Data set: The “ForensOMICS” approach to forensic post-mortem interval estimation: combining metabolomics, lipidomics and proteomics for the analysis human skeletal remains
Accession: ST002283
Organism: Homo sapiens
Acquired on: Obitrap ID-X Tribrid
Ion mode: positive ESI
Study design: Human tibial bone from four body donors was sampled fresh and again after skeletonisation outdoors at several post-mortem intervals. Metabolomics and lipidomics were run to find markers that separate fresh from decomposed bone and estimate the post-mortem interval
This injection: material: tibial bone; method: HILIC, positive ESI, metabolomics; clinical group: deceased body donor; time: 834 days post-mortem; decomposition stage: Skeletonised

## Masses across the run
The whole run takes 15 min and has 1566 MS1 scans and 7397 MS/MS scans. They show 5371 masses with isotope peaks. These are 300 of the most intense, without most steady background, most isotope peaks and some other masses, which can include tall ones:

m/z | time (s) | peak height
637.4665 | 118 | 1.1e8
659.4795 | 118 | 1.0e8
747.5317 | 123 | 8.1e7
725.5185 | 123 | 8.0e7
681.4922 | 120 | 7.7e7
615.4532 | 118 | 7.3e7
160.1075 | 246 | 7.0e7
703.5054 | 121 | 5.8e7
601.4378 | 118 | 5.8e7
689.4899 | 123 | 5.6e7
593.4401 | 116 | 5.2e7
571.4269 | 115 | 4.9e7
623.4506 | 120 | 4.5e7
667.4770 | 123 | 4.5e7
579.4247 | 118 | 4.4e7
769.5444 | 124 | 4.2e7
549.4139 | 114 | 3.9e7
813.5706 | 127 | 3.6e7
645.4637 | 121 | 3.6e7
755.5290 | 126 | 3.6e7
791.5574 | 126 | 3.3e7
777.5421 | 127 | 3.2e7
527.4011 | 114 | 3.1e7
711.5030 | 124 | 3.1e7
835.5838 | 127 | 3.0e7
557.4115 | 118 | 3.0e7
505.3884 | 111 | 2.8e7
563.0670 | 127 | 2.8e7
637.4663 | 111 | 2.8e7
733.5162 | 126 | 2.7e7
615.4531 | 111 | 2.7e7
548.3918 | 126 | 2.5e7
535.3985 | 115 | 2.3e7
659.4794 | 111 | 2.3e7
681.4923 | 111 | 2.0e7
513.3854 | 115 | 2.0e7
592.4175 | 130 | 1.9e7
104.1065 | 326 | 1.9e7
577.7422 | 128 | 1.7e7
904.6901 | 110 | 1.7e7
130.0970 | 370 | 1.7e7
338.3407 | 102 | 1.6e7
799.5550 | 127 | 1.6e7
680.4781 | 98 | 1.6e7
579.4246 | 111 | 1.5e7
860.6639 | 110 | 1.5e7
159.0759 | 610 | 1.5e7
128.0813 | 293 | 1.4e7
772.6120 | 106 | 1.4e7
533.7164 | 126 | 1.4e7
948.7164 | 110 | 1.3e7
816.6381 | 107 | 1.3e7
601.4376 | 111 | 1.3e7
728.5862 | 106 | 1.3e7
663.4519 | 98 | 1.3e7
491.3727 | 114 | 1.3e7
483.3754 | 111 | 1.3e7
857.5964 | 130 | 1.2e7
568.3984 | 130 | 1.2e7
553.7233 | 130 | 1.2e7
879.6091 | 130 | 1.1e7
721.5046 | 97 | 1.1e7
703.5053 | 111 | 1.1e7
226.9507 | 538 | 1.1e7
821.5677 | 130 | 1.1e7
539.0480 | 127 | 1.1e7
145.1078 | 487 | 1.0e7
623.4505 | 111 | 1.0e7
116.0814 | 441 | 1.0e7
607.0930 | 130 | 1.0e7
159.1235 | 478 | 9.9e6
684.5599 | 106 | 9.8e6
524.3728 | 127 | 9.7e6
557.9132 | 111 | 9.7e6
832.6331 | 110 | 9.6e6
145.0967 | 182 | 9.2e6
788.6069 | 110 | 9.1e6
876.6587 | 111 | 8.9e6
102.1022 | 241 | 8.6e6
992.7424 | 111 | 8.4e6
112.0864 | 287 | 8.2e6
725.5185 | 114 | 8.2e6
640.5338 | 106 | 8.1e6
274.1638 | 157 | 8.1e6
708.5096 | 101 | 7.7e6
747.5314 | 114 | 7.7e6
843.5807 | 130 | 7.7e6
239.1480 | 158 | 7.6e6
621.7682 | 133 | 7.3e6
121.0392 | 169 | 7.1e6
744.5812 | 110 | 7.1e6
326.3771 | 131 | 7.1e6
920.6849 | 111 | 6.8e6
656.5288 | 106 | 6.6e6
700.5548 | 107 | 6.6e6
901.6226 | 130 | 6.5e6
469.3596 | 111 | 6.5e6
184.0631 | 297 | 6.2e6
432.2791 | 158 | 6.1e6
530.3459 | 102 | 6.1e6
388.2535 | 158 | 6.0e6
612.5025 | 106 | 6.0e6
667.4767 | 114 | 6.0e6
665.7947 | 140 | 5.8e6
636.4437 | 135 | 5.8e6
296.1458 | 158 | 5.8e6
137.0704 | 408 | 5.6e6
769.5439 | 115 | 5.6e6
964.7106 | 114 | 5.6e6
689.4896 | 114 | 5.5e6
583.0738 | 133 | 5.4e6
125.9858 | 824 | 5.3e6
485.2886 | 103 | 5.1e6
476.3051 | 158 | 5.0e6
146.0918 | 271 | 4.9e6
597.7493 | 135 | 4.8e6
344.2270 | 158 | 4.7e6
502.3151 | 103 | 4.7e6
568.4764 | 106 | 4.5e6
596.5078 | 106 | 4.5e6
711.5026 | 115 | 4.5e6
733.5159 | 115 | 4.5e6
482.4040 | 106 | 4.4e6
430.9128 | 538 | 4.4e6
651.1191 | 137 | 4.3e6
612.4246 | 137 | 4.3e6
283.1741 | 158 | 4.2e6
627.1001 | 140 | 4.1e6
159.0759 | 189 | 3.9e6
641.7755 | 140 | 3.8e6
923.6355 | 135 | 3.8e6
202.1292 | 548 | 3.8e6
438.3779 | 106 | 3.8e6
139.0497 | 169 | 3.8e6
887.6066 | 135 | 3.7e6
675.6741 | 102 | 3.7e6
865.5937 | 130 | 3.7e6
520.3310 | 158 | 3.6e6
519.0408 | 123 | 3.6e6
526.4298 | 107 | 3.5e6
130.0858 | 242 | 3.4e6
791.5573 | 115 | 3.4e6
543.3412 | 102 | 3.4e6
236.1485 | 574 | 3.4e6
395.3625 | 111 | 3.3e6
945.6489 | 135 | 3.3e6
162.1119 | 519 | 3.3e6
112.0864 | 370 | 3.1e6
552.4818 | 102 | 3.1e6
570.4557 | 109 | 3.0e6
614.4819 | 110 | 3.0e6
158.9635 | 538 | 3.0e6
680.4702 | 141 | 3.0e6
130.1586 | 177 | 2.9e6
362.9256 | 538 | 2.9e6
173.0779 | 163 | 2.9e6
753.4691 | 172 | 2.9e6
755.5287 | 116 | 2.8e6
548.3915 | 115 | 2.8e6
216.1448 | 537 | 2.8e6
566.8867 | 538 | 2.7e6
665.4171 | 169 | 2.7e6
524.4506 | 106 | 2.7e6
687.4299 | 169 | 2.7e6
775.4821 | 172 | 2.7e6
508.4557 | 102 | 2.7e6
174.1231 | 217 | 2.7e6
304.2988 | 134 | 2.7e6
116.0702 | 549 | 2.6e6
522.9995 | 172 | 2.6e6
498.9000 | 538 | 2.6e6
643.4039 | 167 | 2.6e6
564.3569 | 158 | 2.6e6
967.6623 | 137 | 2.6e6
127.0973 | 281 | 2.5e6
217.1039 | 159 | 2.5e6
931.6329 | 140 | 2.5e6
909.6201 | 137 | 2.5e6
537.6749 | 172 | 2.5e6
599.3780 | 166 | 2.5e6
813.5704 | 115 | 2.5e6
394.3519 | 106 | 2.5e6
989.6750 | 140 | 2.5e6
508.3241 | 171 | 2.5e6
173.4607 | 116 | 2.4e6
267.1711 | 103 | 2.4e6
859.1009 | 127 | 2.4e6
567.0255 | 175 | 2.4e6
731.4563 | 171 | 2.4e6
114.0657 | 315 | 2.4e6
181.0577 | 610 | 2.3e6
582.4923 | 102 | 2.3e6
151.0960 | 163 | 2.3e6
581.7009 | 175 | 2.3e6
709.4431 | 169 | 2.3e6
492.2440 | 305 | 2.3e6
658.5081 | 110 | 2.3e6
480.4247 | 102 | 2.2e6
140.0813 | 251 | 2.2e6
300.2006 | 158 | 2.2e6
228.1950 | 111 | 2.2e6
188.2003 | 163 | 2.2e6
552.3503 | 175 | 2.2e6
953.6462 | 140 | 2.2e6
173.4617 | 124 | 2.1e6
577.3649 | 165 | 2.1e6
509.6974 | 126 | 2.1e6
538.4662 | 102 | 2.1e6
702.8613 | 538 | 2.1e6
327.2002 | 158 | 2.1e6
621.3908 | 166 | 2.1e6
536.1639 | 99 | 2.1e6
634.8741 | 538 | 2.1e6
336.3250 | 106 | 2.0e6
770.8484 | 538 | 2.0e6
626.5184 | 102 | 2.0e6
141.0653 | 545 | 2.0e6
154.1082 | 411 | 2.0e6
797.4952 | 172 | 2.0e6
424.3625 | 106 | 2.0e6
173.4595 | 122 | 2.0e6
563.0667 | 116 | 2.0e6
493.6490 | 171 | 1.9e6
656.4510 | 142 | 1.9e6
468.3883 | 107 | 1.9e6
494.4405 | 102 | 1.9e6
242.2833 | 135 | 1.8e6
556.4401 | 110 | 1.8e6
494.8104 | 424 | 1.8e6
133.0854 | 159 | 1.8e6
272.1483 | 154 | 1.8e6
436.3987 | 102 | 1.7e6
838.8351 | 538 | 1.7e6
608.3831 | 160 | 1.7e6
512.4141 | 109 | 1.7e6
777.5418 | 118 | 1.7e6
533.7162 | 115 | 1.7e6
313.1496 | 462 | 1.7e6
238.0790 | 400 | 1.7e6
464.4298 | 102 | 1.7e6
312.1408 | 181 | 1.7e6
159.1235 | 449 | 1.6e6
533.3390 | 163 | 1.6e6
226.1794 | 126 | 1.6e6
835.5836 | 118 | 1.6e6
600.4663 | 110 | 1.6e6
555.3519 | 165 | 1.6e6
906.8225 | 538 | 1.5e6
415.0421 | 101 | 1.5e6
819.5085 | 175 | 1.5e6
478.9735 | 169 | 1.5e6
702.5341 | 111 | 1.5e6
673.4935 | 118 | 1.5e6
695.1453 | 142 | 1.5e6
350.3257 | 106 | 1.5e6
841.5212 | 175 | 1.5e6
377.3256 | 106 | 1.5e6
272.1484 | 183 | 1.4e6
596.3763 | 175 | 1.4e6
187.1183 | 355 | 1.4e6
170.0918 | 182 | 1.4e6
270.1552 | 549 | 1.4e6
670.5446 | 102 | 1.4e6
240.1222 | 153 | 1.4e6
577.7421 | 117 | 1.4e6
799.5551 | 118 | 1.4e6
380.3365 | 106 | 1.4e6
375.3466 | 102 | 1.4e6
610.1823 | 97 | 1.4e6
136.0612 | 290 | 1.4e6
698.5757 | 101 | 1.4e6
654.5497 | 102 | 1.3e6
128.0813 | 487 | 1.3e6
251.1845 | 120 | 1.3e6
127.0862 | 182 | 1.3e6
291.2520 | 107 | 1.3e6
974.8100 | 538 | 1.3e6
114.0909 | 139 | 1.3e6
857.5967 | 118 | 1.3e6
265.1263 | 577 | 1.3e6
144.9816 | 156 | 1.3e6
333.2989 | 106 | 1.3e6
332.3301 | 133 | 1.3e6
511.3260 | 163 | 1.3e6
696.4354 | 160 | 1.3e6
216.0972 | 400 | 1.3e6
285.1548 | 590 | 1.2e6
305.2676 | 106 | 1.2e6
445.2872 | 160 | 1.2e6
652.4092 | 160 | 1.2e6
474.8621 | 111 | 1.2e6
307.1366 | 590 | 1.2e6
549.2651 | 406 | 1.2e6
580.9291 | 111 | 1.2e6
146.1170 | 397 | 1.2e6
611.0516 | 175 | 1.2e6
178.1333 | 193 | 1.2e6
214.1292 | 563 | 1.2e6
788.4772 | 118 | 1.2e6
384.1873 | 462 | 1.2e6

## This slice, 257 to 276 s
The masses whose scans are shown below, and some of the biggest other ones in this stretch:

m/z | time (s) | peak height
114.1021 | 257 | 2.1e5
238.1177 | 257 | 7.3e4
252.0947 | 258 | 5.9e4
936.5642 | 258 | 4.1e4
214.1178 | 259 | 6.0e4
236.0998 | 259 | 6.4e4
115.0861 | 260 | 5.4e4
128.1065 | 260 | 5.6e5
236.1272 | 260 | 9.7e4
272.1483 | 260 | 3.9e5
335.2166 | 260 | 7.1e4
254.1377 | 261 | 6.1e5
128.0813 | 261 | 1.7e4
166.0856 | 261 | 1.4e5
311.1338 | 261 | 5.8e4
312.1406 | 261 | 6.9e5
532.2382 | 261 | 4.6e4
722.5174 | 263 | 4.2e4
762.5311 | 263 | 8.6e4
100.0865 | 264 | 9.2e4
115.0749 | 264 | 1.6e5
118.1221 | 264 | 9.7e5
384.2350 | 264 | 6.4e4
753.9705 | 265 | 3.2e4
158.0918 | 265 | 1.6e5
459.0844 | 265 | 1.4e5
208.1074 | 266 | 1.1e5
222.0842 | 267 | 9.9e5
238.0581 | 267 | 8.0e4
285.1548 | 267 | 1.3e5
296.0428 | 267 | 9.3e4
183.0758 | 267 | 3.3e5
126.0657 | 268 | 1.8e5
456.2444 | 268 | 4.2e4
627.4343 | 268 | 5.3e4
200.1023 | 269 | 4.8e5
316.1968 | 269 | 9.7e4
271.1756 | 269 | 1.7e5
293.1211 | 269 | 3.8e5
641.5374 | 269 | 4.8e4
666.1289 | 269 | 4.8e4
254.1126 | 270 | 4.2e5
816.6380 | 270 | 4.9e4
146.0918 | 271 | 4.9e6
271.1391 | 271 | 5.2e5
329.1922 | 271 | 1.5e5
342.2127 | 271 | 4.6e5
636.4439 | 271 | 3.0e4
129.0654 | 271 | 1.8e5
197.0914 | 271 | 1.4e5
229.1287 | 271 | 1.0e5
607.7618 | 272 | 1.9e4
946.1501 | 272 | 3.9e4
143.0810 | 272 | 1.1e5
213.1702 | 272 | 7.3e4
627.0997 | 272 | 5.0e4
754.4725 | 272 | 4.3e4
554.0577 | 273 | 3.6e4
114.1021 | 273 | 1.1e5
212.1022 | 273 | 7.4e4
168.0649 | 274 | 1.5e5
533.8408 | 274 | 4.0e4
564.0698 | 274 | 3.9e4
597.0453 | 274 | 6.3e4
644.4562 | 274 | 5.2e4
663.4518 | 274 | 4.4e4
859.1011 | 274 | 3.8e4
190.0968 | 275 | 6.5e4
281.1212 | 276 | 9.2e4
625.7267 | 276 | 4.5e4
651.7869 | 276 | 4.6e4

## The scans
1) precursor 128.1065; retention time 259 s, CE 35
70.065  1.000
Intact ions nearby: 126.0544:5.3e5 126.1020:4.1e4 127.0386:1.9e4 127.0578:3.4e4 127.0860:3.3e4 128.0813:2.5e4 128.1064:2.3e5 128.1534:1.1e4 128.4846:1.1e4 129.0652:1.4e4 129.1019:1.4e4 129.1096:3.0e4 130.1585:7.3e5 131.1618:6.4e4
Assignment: Ion C7H14NO+, likely [M+H]+ of C7H13NO; structure open.
Structure candidates for C7H13NO [M+H]+, most likely first:
  1-[(2R)-Pyrrolidin-2-yl]propan-2-one, CC(=O)CC1CCCN1: 0.20
  none of these: 0.80
Annotated peaks:
  70.065: C4H8N+ (C3H6O lost)

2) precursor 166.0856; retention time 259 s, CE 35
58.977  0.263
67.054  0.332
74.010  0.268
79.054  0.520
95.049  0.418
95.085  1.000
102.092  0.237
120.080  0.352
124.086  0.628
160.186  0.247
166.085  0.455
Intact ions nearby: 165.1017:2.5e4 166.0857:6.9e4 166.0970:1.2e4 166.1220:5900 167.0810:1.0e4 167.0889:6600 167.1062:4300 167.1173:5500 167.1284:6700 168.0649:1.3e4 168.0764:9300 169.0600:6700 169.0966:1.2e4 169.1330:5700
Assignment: Composition C9H12NO2+; not identified further.
Annotated peaks:
  67.054: C5H7+ (C4H5NO2 lost)
  79.054: C6H7+ (C3H5NO2 lost)
  95.049: C6H7O+ (C3H5NO lost)
  95.085: C7H11+ (C2HNO2 lost)
  120.080: C8H10N+ (CH2O2 lost)
  166.085: precursor

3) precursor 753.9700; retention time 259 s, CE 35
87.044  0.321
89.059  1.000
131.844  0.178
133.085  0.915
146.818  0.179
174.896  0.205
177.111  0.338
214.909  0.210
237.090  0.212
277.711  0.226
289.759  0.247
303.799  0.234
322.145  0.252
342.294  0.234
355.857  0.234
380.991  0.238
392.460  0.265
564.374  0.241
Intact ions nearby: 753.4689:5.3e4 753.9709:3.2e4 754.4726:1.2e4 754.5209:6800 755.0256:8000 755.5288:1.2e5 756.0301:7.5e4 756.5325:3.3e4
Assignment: Not annotated. The spectrum may be mixed.

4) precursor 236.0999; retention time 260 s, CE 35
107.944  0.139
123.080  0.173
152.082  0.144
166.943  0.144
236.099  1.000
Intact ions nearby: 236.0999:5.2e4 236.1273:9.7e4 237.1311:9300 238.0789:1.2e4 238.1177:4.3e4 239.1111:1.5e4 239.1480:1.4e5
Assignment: Ion C9H15N3NaO3+, likely [M+Na]+ of C9H15N3O3; structure open. Another ion of the same compound would help confirm this.
Annotated peaks:
  123.080: C8H11O+ (CH4N3NaO2 lost)
  236.099: precursor

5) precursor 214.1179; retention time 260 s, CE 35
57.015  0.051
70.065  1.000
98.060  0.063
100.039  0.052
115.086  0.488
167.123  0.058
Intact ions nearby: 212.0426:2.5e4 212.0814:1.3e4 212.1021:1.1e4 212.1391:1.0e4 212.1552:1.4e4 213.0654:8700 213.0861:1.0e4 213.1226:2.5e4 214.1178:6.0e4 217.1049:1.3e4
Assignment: Comes out with scan 4, and the two masses fit one molecule, C9H15N3O3, as [M+Na]+ there and [M+H]+ here. The ion is then C9H16N3O3+.
Annotated peaks:
  70.065: C4H8N+ (C5H8N2O3 lost)
  98.060: C5H8NO+ (C4H8N2O2 lost)
  100.039: C4H6NO2+ (C5H10N2O lost)
  115.086: C5H11N2O+ (C4H5NO2 lost)

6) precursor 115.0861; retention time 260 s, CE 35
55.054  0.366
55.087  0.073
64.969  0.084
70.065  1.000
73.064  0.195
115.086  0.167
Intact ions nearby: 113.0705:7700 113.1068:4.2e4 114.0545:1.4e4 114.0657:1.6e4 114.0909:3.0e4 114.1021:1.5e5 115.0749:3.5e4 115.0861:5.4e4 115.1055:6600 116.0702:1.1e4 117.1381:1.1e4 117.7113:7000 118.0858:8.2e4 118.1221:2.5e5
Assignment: Composition C5H11N2O+; not identified further. Likely class: Carboxylic acids and derivatives. May be an in-source fragment.
Annotated peaks:
  55.054: C4H7+ (CH4N2O lost)
  70.065: C4H8N+ (CH3NO lost)
  73.064: C4H9O+ (CH2N2 lost)
  115.086: precursor

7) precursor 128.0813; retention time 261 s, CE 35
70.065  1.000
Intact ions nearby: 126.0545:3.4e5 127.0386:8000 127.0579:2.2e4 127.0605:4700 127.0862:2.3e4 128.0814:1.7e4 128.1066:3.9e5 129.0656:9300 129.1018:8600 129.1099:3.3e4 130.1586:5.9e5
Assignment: Ion C5H10N3O+, likely [M+H]+ of C5H9N3O; structure open. A better scan would help confirm this. The spectrum may be mixed.
Structure candidates for C5H9N3O [M+H]+, most likely first:
  2-imino-1,5-dimethylimidazolidin-4-one, CC1C(=O)NC(=N)N1C: 0.13
  none of these: 0.87
Annotated peaks:
  70.065: C4H8N+ (CH2N2O lost)

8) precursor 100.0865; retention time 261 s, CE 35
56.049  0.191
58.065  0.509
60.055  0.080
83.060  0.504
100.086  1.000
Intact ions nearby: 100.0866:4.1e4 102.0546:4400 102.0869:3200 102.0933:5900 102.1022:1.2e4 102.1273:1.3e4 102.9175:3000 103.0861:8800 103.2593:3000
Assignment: Composition C4H10N3+; not identified further.
Annotated peaks:
  56.049: C3H6N+ (CH4N2 lost)
  58.065: C3H8N+ (CH2N2 lost)
  83.060: C4H7N2+ (NH3 lost)
  100.086: precursor

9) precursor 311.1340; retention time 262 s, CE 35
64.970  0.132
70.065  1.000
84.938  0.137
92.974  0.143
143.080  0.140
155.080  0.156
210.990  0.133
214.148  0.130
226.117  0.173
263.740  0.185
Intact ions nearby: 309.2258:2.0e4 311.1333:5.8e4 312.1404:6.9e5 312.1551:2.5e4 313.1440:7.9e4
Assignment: No annotation.

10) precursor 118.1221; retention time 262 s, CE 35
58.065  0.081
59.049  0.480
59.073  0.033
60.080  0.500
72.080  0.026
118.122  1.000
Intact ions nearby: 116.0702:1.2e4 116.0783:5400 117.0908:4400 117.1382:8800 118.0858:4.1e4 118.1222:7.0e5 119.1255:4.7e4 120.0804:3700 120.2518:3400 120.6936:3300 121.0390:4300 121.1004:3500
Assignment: Composition C6H16NO+; not identified further.
Annotated peaks:
  58.065: C3H8N+ (C3H8O lost)
  59.049: C3H7O+ (C3H9N lost)
  60.080: C3H10N+ (C3H6O lost)
  72.080: C4H10N+ (C2H6O lost)
  118.122: precursor

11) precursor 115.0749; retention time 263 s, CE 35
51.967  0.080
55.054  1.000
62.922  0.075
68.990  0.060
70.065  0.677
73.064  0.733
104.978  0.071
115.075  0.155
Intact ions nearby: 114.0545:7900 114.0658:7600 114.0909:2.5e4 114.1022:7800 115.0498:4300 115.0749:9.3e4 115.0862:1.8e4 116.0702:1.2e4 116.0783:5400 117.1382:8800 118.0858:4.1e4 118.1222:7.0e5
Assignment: Neutral losses: C2H2O to 73.064, C2H4O2 to 55.054.

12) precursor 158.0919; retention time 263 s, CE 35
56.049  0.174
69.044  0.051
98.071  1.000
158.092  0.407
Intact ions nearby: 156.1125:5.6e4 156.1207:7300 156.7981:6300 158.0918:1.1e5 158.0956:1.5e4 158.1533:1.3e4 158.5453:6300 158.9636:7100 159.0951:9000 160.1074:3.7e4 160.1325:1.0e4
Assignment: Ion C6H12N3O2+, likely [M+H]+ of C6H11N3O2; structure open.
Structure candidates for C6H11N3O2 [M+H]+, most likely first:
  methyl 2-amino-1,4,5,6-tetrahydropyrimidine-6-carboxylate, COC(=O)C1CCN=C(N)N1: 0.12
  methyl 2-(2-amino-4,5-dihydroimidazol-1-yl)acetate, COC(=O)CN1CCN=C1N: 0.07
  none of these: 0.81
Annotated peaks:
  56.049: C3H6N+ (C3H6N2O2 lost)
  69.044: C3H5N2+ (C3H7NO2 lost)
  98.071: C4H8N3+ (C2H4O2 lost)
  158.092: precursor

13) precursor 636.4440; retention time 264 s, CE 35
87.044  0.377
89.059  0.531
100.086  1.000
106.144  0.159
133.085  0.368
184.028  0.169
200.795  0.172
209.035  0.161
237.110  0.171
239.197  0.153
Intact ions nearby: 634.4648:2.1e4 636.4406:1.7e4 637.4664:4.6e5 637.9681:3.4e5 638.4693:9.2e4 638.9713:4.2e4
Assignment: No confident match or formula.

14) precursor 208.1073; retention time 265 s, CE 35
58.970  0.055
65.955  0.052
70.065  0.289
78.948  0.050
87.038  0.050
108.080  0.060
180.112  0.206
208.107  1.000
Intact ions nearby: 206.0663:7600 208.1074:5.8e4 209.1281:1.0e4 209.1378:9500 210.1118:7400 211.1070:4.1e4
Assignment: Composition C10H14N3O2+; not identified further.
Annotated peaks:
  70.065: C4H8N+ (C6H6N2O2 lost)
  108.080: C7H10N+ (C3H4N2O2 lost)
  180.112: C9H14N3O+ (CO lost)
  208.107: precursor

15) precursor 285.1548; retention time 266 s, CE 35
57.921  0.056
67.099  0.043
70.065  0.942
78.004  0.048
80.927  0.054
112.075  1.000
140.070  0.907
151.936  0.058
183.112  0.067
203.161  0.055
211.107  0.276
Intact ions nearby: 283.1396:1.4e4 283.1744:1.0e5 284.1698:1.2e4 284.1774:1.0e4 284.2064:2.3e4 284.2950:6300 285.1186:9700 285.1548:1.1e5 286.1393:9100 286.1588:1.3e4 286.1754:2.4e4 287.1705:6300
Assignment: Ion C12H21N4O4+, likely [M+H]+ of C12H20N4O4; structure open.
Structure candidates for C12H20N4O4 [M+H]+, most likely first:
  CC(=O)N1CCCC1C(=O)NC(C)C(=O)NCC(N)=O (in silico): 0.23
  none of these: 0.77
Annotated peaks:
  70.065: C4H8N+
  112.075: C6H10NO+ (C6H11N3O3 lost)
  140.070: C7H10NO2+ (C5H11N3O2 lost)
  183.112: C9H15N2O2+ (C3H6N2O2 lost)
  211.107: C10H15N2O3+ (C2H6N2O lost)

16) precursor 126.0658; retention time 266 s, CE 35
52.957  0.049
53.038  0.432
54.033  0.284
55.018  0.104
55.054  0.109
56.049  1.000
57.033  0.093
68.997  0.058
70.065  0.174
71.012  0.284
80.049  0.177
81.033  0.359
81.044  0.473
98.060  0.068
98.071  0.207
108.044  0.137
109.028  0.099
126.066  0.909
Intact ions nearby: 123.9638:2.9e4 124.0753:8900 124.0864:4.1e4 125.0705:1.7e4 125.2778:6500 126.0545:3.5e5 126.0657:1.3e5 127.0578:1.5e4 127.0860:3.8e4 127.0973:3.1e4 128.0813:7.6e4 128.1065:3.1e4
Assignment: Ion C5H8N3O+, likely [M+H]+ of C5H7N3O; structure open.
Annotated peaks:
  53.038: C4H5+ (CH3N3O lost)
  54.033: C3H4N+ (C2H4N2O lost)
  55.018: C3H3O+ (C2H5N3 lost)
  55.054: C4H7+ (CHN3O lost)
  56.049: C3H6N+ (C2H2N2O lost)
  57.033: C3H5O+ (C2H3N3 lost)
  70.065: C4H8N+ (CN2O lost)
  81.044: C4H5N2+ (CH3NO lost)
  98.071: C4H8N3+ (CO lost)
  126.066: precursor

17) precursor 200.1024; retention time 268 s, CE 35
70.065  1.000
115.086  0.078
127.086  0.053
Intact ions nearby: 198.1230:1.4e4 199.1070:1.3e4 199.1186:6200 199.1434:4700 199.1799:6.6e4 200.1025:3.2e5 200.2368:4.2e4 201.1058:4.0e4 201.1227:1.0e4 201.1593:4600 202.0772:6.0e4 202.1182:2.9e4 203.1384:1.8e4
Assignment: Ion C8H14N3O3+, likely [M+H]+ of C8H13N3O3; structure open. Likely class: Carboxylic acids and derivatives.
Structure candidates for C8H13N3O3 [M+H]+, most likely first:
  1-(2-formamidoacetyl)pyrrolidine-2-carboxamide, NC(=O)C1CCCN1C(=O)CNC=O: 0.42
  none of these: 0.58
Annotated peaks:
  70.065: C4H8N+ (C4H6N2O3 lost)
  115.086: C5H11N2O+ (C3H3NO2 lost)
  127.086: C6H11N2O+ (C2H3NO2 lost)

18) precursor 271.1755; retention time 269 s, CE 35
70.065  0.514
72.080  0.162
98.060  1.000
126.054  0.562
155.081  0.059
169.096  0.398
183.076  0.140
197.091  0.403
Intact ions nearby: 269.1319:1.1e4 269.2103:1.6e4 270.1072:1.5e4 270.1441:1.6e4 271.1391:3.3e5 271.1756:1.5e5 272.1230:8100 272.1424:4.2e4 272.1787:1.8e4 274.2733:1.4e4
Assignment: Best ion formula, uncertain: C12H23N4O3+. The spectrum may be mixed.
Annotated peaks:
  70.065: C4H8N+
  72.080: C4H10N+ (C8H13N3O3 lost)
  98.060: C5H8NO+ (C7H15N3O2 lost)
  126.054: C6H8NO2+ (C6H15N3O lost)
  155.081: C7H11N2O2+ (C5H12N2O lost)
  169.096: C8H13N2O2+ (C4H10N2O lost)
  183.076: C8H11N2O3+ (C4H12N2 lost)
  197.091: C9H13N2O3+ (C3H10N2 lost)

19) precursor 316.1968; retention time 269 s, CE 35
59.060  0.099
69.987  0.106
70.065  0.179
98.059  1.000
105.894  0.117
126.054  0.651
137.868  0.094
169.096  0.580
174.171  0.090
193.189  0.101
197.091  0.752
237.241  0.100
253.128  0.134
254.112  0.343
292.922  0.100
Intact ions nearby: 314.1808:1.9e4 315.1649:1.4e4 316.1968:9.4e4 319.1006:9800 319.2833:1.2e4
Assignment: No annotation.

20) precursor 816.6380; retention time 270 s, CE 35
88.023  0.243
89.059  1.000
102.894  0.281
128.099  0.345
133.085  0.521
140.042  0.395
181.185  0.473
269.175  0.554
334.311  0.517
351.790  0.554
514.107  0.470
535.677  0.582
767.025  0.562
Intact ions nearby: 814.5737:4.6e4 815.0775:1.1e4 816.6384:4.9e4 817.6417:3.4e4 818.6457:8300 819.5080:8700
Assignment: Best ion formula, uncertain: C42H90NO13+. Much of the strong signal is not assigned to this ion.

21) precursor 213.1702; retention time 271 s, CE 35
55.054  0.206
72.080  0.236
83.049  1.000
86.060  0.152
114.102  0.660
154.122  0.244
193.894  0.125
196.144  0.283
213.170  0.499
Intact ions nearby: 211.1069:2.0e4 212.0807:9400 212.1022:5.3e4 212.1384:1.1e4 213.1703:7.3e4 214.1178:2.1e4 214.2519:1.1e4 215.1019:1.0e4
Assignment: Ion C10H21N4O+, likely [M+H]+ of C10H20N4O; structure open.
Structure candidates for C10H20N4O [M+H]+, most likely first:
  CC(C)=CC(=O)NCCCCNC(=N)N (in silico): 0.09
  CC=C(C)C(=O)NCCCCNC(=N)N (in silico): 0.05
  CCC=CC(=O)NCCCCNC(=N)N (in silico): 0.04
  none of these: 0.82
Annotated peaks:
  55.054: C4H7+ (C6H14N4O lost)
  72.080: C4H10N+ (C6H11N3O lost)
  83.049: C5H7O+ (C5H14N4 lost)
  86.060: C4H8NO+ (C6H13N3 lost)
  114.102: C5H12N3+ (C5H9NO lost)
  154.122: C9H16NO+ (CH5N3 lost)
  196.144: C10H18N3O+ (NH3 lost)
  213.170: precursor

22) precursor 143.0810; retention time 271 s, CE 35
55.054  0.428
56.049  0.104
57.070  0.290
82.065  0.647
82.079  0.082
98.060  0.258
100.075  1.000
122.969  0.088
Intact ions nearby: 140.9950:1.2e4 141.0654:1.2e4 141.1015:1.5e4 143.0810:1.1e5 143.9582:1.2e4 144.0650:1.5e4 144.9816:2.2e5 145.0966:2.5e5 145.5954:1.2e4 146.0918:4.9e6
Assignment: Composition C6H11N2O2+; not identified further. May be an in-source fragment.
Annotated peaks:
  55.054: C4H7+ (C2H4N2O2 lost)
  56.049: C3H6N+ (C3H5NO2 lost)
  57.070: C4H9+ (C2H2N2O2 lost)
  82.065: C5H8N+ (CH3NO2 lost)
  98.060: C5H8NO+ (CH3NO lost)
  100.075: C5H10NO+ (HNCO lost)

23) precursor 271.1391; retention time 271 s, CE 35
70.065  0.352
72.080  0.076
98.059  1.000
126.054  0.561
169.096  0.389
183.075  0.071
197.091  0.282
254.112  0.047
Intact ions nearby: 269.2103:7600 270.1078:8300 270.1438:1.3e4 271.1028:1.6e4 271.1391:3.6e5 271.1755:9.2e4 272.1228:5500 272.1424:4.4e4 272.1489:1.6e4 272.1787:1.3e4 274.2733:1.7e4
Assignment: Ion C11H19N4O4+, likely [M+H]+ of C11H18N4O4; structure open. Likely class: Carboxylic acids and derivatives.
Structure candidates for C11H18N4O4 [M+H]+, most likely first:
  CC(NC(=O)C1CCCN1C=O)C(=O)NCC(N)=O (in silico): 0.15
  none of these: 0.85
Annotated peaks:
  70.065: C4H8N+
  72.080: C4H10N+ (C7H9N3O4 lost)
  98.059: C5H8NO+ (C6H11N3O3 lost)
  126.054: C6H8NO2+ (C5H11N3O2 lost)
  169.096: C8H13N2O2+ (C3H6N2O2 lost)
  183.075: C8H11N2O3+ (C3H8N2O lost)
  197.091: C9H13N2O3+ (C2H6N2O lost)
  254.112: C11H16N3O4+ (NH3 lost)

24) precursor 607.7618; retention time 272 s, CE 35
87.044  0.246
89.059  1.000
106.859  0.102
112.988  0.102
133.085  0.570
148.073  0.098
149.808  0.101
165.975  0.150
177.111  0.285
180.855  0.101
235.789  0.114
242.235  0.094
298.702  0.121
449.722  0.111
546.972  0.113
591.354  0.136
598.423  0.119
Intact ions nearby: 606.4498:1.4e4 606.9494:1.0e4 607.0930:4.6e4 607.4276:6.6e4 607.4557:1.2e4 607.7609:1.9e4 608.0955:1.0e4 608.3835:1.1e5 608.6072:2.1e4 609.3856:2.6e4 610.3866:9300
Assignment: Not annotated. The spectrum may be mixed.

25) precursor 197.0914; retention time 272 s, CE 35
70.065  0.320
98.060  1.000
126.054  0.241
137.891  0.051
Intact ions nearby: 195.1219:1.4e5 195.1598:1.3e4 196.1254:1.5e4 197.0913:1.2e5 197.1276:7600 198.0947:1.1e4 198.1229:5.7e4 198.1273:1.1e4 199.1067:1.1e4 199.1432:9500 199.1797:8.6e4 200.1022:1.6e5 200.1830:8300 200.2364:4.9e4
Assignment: Composition C9H13N2O3+; not identified further.
Structure candidates for C9H14N2O4 [M+H-H2O]+, most likely first:
  2-[[2-(2-oxopyrrolidin-1-yl)acetyl]amino]propanoic acid, CC(NC(=O)CN1CCCC1=O)C(=O)O: 0.23
  none of these: 0.77
Annotated peaks:
  70.065: C4H8N+ (C5H5NO3 lost)
  98.060: C5H8NO+ (C4H5NO2 lost)
  126.054: C6H8NO2+ (C3H5NO lost)

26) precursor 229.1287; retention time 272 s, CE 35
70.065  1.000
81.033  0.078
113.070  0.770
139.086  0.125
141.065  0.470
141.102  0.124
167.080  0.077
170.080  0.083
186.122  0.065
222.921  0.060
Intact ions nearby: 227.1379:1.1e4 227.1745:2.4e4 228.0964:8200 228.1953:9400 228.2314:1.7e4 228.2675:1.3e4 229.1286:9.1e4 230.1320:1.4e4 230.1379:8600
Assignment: Ion C9H17N4O3+, likely [M+H]+ of C9H16N4O3; structure open. Likely class: Carboxylic acids and derivatives.
Structure candidates for C9H16N4O3 [M+H]+, most likely first:
  CC(NC(=O)C1CCCN1C(N)=O)C(N)=O (in silico): 0.10
  none of these: 0.90
Annotated peaks:
  70.065: C4H8N+ (C5H9N3O3 lost)
  81.033: C5H5O+ (C4H12N4O2 lost)
  113.070: C5H9N2O+ (C4H8N2O2 lost)
  139.086: C7H11N2O+ (C2H6N2O2 lost)
  141.065: C6H9N2O2+ (C3H8N2O lost)
  141.102: C7H13N2O+ (C2H4N2O2 lost)
  167.080: C8H11N2O2+ (CH6N2O lost)
  170.080: C8H12NO3+ (CH5N3 lost)
  186.122: C8H16N3O2+ (HNCO lost)

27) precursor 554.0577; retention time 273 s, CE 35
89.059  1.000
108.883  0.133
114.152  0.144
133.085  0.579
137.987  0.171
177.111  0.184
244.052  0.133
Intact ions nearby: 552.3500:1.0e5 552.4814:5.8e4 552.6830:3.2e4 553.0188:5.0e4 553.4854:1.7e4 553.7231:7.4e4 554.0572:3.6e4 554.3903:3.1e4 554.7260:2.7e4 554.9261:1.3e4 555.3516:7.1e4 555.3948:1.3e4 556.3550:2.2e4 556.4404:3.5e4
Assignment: Not annotated. The spectrum may be mixed.

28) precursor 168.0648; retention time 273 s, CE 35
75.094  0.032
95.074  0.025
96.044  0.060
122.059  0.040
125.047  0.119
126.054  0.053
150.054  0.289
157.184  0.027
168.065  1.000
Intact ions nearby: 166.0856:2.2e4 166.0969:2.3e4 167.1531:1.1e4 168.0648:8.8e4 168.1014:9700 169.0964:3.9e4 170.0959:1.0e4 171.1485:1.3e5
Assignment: Ion C8H10NO3+, likely [M+H]+ of C8H9NO3; structure open.
Annotated peaks:
  96.044: C5H6NO+ (C3H4O2 lost)
  122.059: C7H8NO+ (CH2O2 lost)
  125.047: C6H7NO2+•
  126.054: C6H8NO2+ (C2H2O lost)
  150.054: C8H8NO2+ (H2O lost)
  168.065: precursor

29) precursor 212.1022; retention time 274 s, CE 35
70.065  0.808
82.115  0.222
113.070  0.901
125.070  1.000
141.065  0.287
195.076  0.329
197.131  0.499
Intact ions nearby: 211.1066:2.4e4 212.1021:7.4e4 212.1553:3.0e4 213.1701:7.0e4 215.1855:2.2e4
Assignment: Composition C9H14N3O3+; not identified further.
Annotated peaks:
  70.065: C4H8N+ (C5H6N2O3 lost)
  113.070: C5H9N2O+ (C4H5NO2 lost)
  125.070: C6H9N2O+ (C3H5NO2 lost)
  141.065: C6H9N2O2+ (C3H5NO lost)
  195.076: C9H11N2O3+ (NH3 lost)

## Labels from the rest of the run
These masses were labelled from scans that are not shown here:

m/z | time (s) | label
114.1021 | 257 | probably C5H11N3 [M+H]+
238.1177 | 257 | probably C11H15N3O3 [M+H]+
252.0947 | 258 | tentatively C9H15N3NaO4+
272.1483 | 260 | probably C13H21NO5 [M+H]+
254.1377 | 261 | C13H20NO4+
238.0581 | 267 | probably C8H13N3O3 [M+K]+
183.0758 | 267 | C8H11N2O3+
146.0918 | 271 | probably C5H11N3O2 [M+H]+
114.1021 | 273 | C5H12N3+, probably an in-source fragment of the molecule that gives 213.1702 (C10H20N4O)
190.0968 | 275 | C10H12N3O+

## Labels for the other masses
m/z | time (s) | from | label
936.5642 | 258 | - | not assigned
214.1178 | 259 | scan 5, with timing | probably [M+H]+ of the molecule that gives 236.0998 (C9H15N3O3)
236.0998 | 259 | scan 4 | probably C9H15N3O3 [M+Na]+
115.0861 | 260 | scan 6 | C5H11N2O+
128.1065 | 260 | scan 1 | probably C7H13NO [M+H]+
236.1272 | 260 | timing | probably [M+H-2H2O]+ of the molecule that gives 272.1483 (C13H21NO5)
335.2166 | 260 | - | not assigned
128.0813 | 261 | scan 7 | probably C5H9N3O [M+H]+ (the spectrum may be mixed)
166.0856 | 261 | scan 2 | C9H12NO2+
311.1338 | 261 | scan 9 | not assigned
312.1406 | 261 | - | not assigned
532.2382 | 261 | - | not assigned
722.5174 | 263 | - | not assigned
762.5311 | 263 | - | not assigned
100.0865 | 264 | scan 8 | C4H10N3+
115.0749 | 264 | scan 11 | not assigned
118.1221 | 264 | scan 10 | C6H16NO+
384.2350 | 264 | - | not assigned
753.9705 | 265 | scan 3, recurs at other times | not assigned (perhaps background, or a peak's tail)
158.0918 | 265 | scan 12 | probably C6H11N3O2 [M+H]+
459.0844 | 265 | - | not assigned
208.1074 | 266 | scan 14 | C10H14N3O2+
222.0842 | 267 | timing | probably [M+Na]+ of the molecule that gives 238.0581 (C8H13N3O3)
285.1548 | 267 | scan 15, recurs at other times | probably C12H20N4O4 [M+H]+ (perhaps background, or a peak's tail)
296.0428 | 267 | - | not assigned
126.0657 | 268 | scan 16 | probably C5H7N3O [M+H]+
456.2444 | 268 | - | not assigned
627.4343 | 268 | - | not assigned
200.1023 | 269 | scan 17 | probably C8H13N3O3 [M+H]+
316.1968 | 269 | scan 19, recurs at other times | not assigned (perhaps background, or a peak's tail)
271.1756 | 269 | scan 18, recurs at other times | tentatively C12H23N4O3+ (the spectrum may be mixed) (perhaps background, or a peak's tail)
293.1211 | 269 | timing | probably [M+Na]+ of the molecule that gives 271.1391 (C11H18N4O4)
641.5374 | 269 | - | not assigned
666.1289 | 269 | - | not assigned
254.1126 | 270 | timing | probably [M+H-NH3]+ of the molecule that gives 271.1391 (C11H18N4O4)
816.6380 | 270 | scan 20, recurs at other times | tentatively C42H90NO13+ (the spectrum may be mixed) (perhaps background, or a peak's tail)
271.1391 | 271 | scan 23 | probably C11H18N4O4 [M+H]+
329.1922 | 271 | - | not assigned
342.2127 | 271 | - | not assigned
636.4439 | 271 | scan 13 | not assigned
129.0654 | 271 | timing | probably [M+H-NH3]+ of the molecule that gives 146.0918 (C5H11N3O2)
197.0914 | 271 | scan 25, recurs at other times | C9H13N2O3+ (perhaps background, or a peak's tail)
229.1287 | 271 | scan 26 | probably C9H16N4O3 [M+H]+
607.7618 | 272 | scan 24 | not assigned
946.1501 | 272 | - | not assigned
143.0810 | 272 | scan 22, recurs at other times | C6H11N2O2+ (perhaps background, or a peak's tail)
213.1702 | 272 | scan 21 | probably C10H20N4O [M+H]+
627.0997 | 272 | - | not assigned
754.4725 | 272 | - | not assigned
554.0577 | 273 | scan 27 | not assigned
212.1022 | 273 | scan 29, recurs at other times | C9H14N3O3+ (perhaps background, or a peak's tail)
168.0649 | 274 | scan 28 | probably C8H9NO3 [M+H]+
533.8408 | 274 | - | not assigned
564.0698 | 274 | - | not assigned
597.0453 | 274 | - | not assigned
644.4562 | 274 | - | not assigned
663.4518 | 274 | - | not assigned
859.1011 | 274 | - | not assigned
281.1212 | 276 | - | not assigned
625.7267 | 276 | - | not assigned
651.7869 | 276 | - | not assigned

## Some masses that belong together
- At 259 s, 2 masses probably come from one molecule, C9H15N3O3: 236.0998 [M+Na]+ and 214.1178 [M+H]+.
- At 260 s, 2 masses probably come from one molecule, C13H21NO5: 272.1483 [M+H]+ and 236.1272 [M+H-2H2O]+.
- At 267 s, 2 masses probably come from one molecule, C8H13N3O3: 238.0581 [M+K]+ and 222.0842 [M+Na]+.
- At 271 s, 3 masses probably come from one molecule, C11H18N4O4: 271.1391 [M+H]+, 293.1211 [M+Na]+ and 254.1126 [M+H-NH3]+.
- At 271 s, 2 masses probably come from one molecule, C5H11N3O2: 146.0918 [M+H]+ and 129.0654 [M+H-NH3]+.
- At 272 s, 2 masses probably come from one molecule, C10H20N4O: 213.1702 [M+H]+ and 114.1021 fragment.